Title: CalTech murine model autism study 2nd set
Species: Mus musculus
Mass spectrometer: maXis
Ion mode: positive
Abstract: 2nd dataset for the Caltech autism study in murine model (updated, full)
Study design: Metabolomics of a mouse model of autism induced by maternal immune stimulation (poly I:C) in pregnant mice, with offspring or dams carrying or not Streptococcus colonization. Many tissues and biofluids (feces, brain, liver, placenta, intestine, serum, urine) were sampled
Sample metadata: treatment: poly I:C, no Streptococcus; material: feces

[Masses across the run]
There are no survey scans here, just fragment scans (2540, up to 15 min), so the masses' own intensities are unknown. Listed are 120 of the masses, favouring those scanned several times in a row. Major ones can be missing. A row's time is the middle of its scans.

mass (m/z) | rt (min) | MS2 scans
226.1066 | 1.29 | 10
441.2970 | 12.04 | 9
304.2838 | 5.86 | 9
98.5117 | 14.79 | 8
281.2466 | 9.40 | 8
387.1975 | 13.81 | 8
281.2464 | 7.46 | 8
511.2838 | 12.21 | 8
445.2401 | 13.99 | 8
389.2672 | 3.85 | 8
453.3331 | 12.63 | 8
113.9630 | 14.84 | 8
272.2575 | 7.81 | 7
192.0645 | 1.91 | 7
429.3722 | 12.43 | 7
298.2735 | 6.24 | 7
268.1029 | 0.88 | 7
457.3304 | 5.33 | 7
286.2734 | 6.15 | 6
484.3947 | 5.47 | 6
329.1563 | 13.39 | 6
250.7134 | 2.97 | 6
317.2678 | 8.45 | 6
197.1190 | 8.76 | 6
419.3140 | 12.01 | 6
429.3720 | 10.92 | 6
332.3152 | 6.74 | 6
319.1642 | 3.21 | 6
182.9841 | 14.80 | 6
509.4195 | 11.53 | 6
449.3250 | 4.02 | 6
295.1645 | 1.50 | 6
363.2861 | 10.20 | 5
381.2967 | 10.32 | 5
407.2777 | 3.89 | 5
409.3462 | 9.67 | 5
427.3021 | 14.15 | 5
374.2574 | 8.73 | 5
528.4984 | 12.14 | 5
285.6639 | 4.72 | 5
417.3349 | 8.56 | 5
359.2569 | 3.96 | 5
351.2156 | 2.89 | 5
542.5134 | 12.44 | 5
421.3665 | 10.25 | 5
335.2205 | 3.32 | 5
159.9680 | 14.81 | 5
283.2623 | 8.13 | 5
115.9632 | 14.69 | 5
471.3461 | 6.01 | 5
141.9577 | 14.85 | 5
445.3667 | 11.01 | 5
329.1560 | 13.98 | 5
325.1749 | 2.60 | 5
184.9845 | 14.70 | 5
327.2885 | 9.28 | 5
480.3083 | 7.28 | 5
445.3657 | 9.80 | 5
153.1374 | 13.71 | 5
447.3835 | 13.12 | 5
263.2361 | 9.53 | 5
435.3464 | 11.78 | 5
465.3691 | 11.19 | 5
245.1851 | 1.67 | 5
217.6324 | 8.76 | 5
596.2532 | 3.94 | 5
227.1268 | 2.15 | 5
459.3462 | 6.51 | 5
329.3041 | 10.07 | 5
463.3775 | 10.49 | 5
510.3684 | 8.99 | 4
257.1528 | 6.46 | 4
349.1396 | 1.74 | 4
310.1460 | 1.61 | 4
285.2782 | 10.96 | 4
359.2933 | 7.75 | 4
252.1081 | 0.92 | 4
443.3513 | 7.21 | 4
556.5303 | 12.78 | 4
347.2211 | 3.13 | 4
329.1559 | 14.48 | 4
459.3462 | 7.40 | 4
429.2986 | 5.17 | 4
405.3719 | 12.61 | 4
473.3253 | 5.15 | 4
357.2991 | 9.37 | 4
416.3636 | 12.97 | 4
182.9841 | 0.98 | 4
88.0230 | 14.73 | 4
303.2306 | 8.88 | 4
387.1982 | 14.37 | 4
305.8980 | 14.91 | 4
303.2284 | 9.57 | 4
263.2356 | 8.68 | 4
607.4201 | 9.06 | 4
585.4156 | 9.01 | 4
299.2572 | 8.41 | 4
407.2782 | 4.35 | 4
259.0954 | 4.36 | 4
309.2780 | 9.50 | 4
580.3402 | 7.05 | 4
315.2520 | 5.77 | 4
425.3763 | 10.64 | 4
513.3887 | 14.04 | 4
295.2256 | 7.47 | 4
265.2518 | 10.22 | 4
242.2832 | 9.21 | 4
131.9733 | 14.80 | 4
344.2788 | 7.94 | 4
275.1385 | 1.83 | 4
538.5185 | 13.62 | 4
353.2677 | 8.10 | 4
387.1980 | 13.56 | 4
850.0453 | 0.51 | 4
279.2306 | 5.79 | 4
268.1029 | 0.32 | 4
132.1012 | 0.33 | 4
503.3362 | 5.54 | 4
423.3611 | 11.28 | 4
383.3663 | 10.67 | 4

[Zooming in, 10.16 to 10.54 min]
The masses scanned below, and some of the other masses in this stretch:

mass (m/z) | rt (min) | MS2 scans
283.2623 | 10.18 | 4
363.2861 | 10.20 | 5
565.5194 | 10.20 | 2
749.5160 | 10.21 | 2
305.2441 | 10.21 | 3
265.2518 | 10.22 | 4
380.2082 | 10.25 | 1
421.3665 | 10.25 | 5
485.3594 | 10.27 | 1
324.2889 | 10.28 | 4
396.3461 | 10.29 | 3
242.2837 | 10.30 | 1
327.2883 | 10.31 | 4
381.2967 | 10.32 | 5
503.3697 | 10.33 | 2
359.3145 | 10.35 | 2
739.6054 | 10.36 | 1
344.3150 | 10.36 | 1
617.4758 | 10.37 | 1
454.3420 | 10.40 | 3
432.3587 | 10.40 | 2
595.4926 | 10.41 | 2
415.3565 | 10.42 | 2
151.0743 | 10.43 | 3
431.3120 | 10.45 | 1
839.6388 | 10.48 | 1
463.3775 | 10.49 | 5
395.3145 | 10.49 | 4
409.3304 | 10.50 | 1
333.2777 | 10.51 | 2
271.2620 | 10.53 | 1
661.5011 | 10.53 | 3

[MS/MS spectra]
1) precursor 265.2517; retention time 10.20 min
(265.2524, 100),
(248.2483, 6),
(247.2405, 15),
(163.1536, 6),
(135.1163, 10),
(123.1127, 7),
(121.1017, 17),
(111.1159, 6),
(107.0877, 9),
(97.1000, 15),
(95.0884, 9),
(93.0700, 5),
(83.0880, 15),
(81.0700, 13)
Ion formula C18H33O+; adduct and structure open.

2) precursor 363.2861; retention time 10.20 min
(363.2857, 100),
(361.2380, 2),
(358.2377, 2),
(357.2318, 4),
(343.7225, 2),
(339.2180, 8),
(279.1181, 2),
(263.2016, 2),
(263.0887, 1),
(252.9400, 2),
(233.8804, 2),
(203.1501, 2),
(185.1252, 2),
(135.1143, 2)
Best ion formula, uncertain: C21H40NaO3+. Another ion of the same compound would help confirm this.

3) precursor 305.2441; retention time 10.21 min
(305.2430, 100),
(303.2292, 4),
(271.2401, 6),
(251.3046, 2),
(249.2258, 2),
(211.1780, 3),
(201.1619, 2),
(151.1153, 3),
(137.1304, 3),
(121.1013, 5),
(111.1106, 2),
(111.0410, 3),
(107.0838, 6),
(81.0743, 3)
Ion formula C18H34NaO2+; adduct and structure open. Another ion of the same compound would help confirm this.

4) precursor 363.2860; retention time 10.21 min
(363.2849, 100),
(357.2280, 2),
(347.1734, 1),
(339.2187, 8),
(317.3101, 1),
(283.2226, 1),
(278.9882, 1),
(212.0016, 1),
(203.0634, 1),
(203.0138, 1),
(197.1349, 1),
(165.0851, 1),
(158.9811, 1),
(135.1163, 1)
Best ion formula, uncertain: C21H40NaO3+. Another ion of the same compound would help confirm this.

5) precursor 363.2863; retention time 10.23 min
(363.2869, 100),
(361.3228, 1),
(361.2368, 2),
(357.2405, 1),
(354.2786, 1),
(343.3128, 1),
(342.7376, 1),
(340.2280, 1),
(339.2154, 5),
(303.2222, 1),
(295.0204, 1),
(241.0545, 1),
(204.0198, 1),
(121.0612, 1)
Ion formula C21H40NaO3+; adduct and structure open. Another ion of the same compound would help confirm this.

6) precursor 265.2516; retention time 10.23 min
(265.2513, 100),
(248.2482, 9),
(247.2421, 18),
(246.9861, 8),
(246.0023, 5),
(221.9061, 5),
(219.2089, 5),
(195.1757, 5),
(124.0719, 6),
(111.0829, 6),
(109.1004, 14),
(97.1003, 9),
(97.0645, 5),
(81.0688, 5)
Ion formula C18H33O+; adduct and structure open.

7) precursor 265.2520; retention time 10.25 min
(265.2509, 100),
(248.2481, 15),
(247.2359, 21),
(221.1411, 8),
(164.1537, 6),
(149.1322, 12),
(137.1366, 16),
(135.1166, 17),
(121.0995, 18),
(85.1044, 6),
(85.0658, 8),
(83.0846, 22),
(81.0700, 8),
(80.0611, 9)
Likely formula C18H34O2 ([M+H-H2O]+, ion C18H33O+).

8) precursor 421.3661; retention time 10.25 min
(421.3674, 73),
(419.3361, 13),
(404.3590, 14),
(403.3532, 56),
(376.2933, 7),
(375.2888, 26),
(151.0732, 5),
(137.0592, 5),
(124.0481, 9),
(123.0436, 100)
Likely formula C27H48O3 ([M+H]+, ion C27H49O3+).

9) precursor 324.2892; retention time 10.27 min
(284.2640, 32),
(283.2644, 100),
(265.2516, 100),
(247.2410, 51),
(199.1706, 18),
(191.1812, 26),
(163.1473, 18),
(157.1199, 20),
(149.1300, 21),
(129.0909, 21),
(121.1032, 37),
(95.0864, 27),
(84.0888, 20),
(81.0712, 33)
Ion formula C20H38NO2+; adduct and structure open. This scan alone may not settle the call.

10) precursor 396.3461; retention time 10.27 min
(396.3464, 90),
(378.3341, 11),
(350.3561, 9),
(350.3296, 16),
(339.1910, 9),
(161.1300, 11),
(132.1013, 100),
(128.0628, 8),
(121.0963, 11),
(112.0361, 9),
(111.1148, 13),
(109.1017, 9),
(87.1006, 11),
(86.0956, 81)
Likely the lipid FA 18:1 amide of leucine (C24H45NO3, [M+H]+).
Peak assignments: 396.3464 C24H46NO3+ (precursor); 378.3341 C24H44NO2+ loss of H2O; 132.1013 C6H14NO2+; 86.0956 C5H12N+

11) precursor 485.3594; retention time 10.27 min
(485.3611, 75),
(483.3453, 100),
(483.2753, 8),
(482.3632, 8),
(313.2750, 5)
Formula candidates: C31H49O4+, score 0.14.

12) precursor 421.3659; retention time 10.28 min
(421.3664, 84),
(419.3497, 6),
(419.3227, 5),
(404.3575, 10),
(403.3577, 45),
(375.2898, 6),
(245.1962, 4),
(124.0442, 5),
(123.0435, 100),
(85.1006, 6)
Likely formula C27H48O3 ([M+H]+, ion C27H49O3+).
Peak assignments: 421.3664 C27H49O3+ (precursor); 123.0435 C7H7O2+; 85.1006 C6H13+

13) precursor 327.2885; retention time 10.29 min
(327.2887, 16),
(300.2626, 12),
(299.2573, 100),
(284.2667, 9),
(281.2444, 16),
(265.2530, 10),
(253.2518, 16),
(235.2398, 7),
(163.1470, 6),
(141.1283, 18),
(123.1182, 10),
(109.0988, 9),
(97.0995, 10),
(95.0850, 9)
Best ion formula, uncertain: C20H39O3+. Another ion of the same compound would help confirm this.
Peak assignments: 327.2887 C20H39O3+ (precursor); 299.2573 C18H35O3+ loss of C2H4; 253.2518 C17H33O+ loss of C3H6O2; 163.1470 C12H19+; 95.0850 C7H11+

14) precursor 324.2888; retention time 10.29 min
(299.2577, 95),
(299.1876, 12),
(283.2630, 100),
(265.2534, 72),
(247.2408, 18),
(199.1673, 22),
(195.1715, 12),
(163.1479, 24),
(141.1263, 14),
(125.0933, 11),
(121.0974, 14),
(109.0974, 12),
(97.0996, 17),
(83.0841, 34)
Ion formula C20H38NO2+; adduct and structure open. This scan alone may not settle the call.

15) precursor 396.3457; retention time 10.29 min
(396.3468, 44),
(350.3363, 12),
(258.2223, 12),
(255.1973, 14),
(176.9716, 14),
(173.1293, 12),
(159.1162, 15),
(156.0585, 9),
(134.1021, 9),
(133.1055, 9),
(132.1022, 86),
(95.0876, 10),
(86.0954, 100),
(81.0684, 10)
A weak lead: FA 18:1 amide of leucine, C24H45NO3, [M+H]+.
Peak assignments: 396.3468 C24H46NO3+ (precursor); 159.1162 C12H15+; 132.1022 C6H14NO2+; 86.0954 C5H12N+

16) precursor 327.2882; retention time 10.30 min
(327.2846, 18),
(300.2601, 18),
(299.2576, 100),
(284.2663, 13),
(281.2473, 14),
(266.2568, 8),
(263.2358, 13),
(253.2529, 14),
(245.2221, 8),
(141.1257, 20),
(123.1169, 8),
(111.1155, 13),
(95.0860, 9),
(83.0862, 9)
Best ion formula, uncertain: C20H39O3+. Another ion of the same compound would help confirm this.
Peak assignments: 327.2846 C20H39O3+ (precursor); 299.2576 C18H35O3+ loss of C2H4; 281.2473 C18H33O2+ loss of C2H6O; 263.2358 C18H31O+; 141.1257 C9H17O+; 123.1169 C9H15+; 111.1155 C8H15+; 95.0860 C7H11+

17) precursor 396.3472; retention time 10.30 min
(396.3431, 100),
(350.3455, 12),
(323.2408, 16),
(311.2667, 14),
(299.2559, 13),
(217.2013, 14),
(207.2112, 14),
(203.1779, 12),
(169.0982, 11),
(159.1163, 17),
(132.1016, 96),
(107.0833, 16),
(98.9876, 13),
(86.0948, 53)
A weak lead: FA 18:1 amide of leucine, C24H45NO3, [M+H]+.

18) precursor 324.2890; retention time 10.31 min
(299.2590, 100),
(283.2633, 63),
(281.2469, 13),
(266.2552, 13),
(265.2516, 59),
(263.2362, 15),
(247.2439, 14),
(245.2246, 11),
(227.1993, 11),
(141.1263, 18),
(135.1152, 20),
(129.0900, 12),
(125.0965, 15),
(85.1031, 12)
Ion formula C20H38NO2+; adduct and structure open. This scan alone may not settle the call.

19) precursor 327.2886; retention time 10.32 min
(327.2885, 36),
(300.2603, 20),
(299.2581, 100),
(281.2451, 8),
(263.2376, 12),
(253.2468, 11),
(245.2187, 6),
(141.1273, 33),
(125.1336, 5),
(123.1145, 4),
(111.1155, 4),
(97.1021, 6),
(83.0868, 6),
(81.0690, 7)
Best ion formula, uncertain: C20H39O3+. Another ion of the same compound would help confirm this.

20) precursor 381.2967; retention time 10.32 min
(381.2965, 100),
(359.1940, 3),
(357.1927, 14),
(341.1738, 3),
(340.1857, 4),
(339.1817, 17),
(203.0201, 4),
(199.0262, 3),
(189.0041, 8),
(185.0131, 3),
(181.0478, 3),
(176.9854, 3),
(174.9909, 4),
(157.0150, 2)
Ion formula C21H42NaO4+; adduct and structure open. Another ion of the same compound would help confirm this.

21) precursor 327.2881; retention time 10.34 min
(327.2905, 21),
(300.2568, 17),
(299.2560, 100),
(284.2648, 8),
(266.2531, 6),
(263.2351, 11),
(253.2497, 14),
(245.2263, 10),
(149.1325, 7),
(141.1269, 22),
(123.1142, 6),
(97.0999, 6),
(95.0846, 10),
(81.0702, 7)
Likely formula C20H38O3 ([M+H]+, ion C20H39O3+).
Structure candidates for C20H38O3 [M+H]+, most likely first: 0.25 ethyl 10-oxooctadecanoate, CCCCCCCCC(=O)CCCCCCCCC(=O)OCC; 0.75 not listed
Peak assignments: 327.2905 C20H39O3+ (precursor); 299.2560 C18H35O3+ loss of C2H4; 263.2351 C18H31O+; 149.1325 C11H17+; 141.1269 C9H17O+; 97.0999 C7H13+; 95.0846 C7H11+; 81.0702 C6H9+

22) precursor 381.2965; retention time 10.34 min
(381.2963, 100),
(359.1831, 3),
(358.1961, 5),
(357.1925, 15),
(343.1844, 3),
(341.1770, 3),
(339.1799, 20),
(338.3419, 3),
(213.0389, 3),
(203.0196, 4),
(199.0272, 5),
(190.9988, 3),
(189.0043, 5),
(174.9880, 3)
Ion formula C21H42NaO4+; adduct and structure open. Another ion of the same compound would help confirm this.

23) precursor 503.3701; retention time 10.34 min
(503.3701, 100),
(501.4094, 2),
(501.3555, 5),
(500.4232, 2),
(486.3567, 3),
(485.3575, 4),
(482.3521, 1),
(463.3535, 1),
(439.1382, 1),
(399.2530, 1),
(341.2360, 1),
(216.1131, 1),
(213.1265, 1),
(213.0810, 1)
Best ion formula, uncertain: C31H51O5+. This scan alone may not settle the call.

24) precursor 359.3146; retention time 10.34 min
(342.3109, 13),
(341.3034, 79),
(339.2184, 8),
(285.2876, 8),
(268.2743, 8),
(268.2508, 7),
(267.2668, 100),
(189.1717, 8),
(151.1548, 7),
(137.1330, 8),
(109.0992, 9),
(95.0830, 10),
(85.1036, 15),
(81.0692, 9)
A weak lead: MG 18:0, C21H42O4, [M+H]+.
Peak assignments: 341.3034 C21H41O3+ loss of H2O; 267.2668 C18H35O+ loss of C3H8O3; 81.0692 C6H9+

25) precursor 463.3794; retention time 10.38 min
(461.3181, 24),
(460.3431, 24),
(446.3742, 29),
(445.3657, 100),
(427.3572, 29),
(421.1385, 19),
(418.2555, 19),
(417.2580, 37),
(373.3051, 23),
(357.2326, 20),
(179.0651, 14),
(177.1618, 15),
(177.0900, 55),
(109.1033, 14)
Best ion formula, uncertain: C29H51O4+. This scan alone may not settle the call.

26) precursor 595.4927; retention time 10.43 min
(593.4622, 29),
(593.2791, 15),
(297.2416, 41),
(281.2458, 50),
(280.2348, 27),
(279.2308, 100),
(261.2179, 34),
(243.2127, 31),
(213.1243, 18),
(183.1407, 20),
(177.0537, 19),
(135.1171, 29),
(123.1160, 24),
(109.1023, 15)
Ion formula C36H67O6+; adduct and structure open.

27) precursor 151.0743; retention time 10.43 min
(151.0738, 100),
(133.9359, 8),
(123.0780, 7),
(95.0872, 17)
Best ion formula, uncertain: C9H11O2+. This scan alone may not settle the call.

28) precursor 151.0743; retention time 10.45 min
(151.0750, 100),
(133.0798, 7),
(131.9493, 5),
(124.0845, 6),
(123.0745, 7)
Best ion formula, uncertain: C9H11O2+. This scan alone may not settle the call.

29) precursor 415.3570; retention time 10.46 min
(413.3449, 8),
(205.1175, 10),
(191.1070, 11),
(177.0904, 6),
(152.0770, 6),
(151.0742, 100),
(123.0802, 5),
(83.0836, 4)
Best ion formula, uncertain: C28H47O2+. This scan alone may not settle the call.
Structure candidates for C28H46O2 [M+H]+, most likely first: 0.10 CC(C)=CCCC(C)CCCC(C)CCCC1(C)CCc2cc(O)c(C)c(C)c2O1; 0.09 CC(=CCCC1(C)CCc2cc(O)c(C)c(C)c2O1)CCCC(C)CCCC(C)C; 0.07 CC(=CCCC(C)CCCC1(C)CCc2cc(O)c(C)c(C)c2O1)CCCC(C)C; 0.06 CC(=CCCC(C)CCCC1(C)CCc2c(C)c(O)cc(C)c2O1)CCCC(C)C; 0.05 CC(C)=CCCC(C)CCCC(C)CCCC1(C)CCc2c(C)c(O)cc(C)c2O1; 0.63 not listed
Peak assignments: 177.0904 C11H13O2+; 151.0742 C9H11O2+; 123.0802 C8H11O+

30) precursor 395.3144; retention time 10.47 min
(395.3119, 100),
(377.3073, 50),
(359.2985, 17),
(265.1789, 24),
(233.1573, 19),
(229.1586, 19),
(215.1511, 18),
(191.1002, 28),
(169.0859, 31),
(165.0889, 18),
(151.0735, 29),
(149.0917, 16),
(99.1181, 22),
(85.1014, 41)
Best ion formula, uncertain: C24H43O4+.

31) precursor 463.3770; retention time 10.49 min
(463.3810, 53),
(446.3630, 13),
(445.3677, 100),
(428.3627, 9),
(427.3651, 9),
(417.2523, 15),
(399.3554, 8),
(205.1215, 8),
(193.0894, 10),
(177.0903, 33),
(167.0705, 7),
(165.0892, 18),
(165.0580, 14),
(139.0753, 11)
Small ions: 139.0753 C8H11O2+.

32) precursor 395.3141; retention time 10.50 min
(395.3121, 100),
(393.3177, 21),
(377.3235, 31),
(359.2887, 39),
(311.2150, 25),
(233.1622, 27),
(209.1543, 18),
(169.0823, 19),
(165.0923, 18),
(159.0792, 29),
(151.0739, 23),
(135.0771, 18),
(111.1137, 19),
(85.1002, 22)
Best ion formula, uncertain: C24H43O4+. This scan alone may not settle the call. Much of the strong signal is not assigned to this ion.

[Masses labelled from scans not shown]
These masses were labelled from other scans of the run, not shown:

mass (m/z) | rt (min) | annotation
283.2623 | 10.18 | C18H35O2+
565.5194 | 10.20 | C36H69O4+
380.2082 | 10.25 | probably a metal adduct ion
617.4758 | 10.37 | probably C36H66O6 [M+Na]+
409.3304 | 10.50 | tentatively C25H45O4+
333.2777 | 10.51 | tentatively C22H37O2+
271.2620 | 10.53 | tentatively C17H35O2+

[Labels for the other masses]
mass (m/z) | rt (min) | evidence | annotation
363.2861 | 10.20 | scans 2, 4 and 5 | tentatively C21H40NaO3+
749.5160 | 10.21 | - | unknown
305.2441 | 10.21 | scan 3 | probably C18H34NaO2+
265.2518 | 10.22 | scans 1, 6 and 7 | probably C18H34O2 [M+H-H2O]+
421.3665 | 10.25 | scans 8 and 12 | probably C27H48O3 [M+H]+
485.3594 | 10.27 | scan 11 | unknown
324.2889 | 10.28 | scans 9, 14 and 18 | probably C20H38NO2+
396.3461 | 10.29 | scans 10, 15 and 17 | likely FA 18:1 amide of leucine, C24H45NO3 [M+H]+
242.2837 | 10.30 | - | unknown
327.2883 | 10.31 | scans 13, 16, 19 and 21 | probably C20H38O3 [M+H]+
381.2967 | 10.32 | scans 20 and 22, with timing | probably [M+Na]+ of the molecule that gives 359.3145 (tentatively MG 18:0)
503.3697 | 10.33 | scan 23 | tentatively C31H51O5+
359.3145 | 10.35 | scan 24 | tentatively MG 18:0, C21H42O4 [M+H]+
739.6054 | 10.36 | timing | probably [2M+Na]+ of the molecule that gives 359.3145 (tentatively MG 18:0)
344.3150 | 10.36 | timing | probably [M+NH4]+ of the molecule that gives 327.2883 (C20H38O3)
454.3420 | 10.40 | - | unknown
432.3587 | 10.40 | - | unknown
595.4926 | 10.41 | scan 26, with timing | probably [M+H]+ of the molecule that gives 617.4758 (C36H66O6)
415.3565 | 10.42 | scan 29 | tentatively C28H47O2+
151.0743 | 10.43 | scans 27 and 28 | tentatively C9H11O2+
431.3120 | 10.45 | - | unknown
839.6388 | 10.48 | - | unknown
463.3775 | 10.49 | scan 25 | tentatively C29H51O4+
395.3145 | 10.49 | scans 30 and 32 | tentatively C24H43O4+
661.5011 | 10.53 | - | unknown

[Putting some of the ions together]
- At 10.31 min, 2 masses probably come from one molecule, C20H38O3: 327.2883 [M+H]+ and 344.3150 [M+NH4]+.
- At 10.35 min, 3 masses probably come from one molecule, tentatively MG 18:0 (C21H42O4): 359.3145 [M+H]+, 381.2967 [M+Na]+ and 739.6054 [2M+Na]+.
- At 10.37 min, 2 masses probably come from one molecule, C36H66O6: 617.4758 [M+Na]+ and 595.4926 [M+H]+.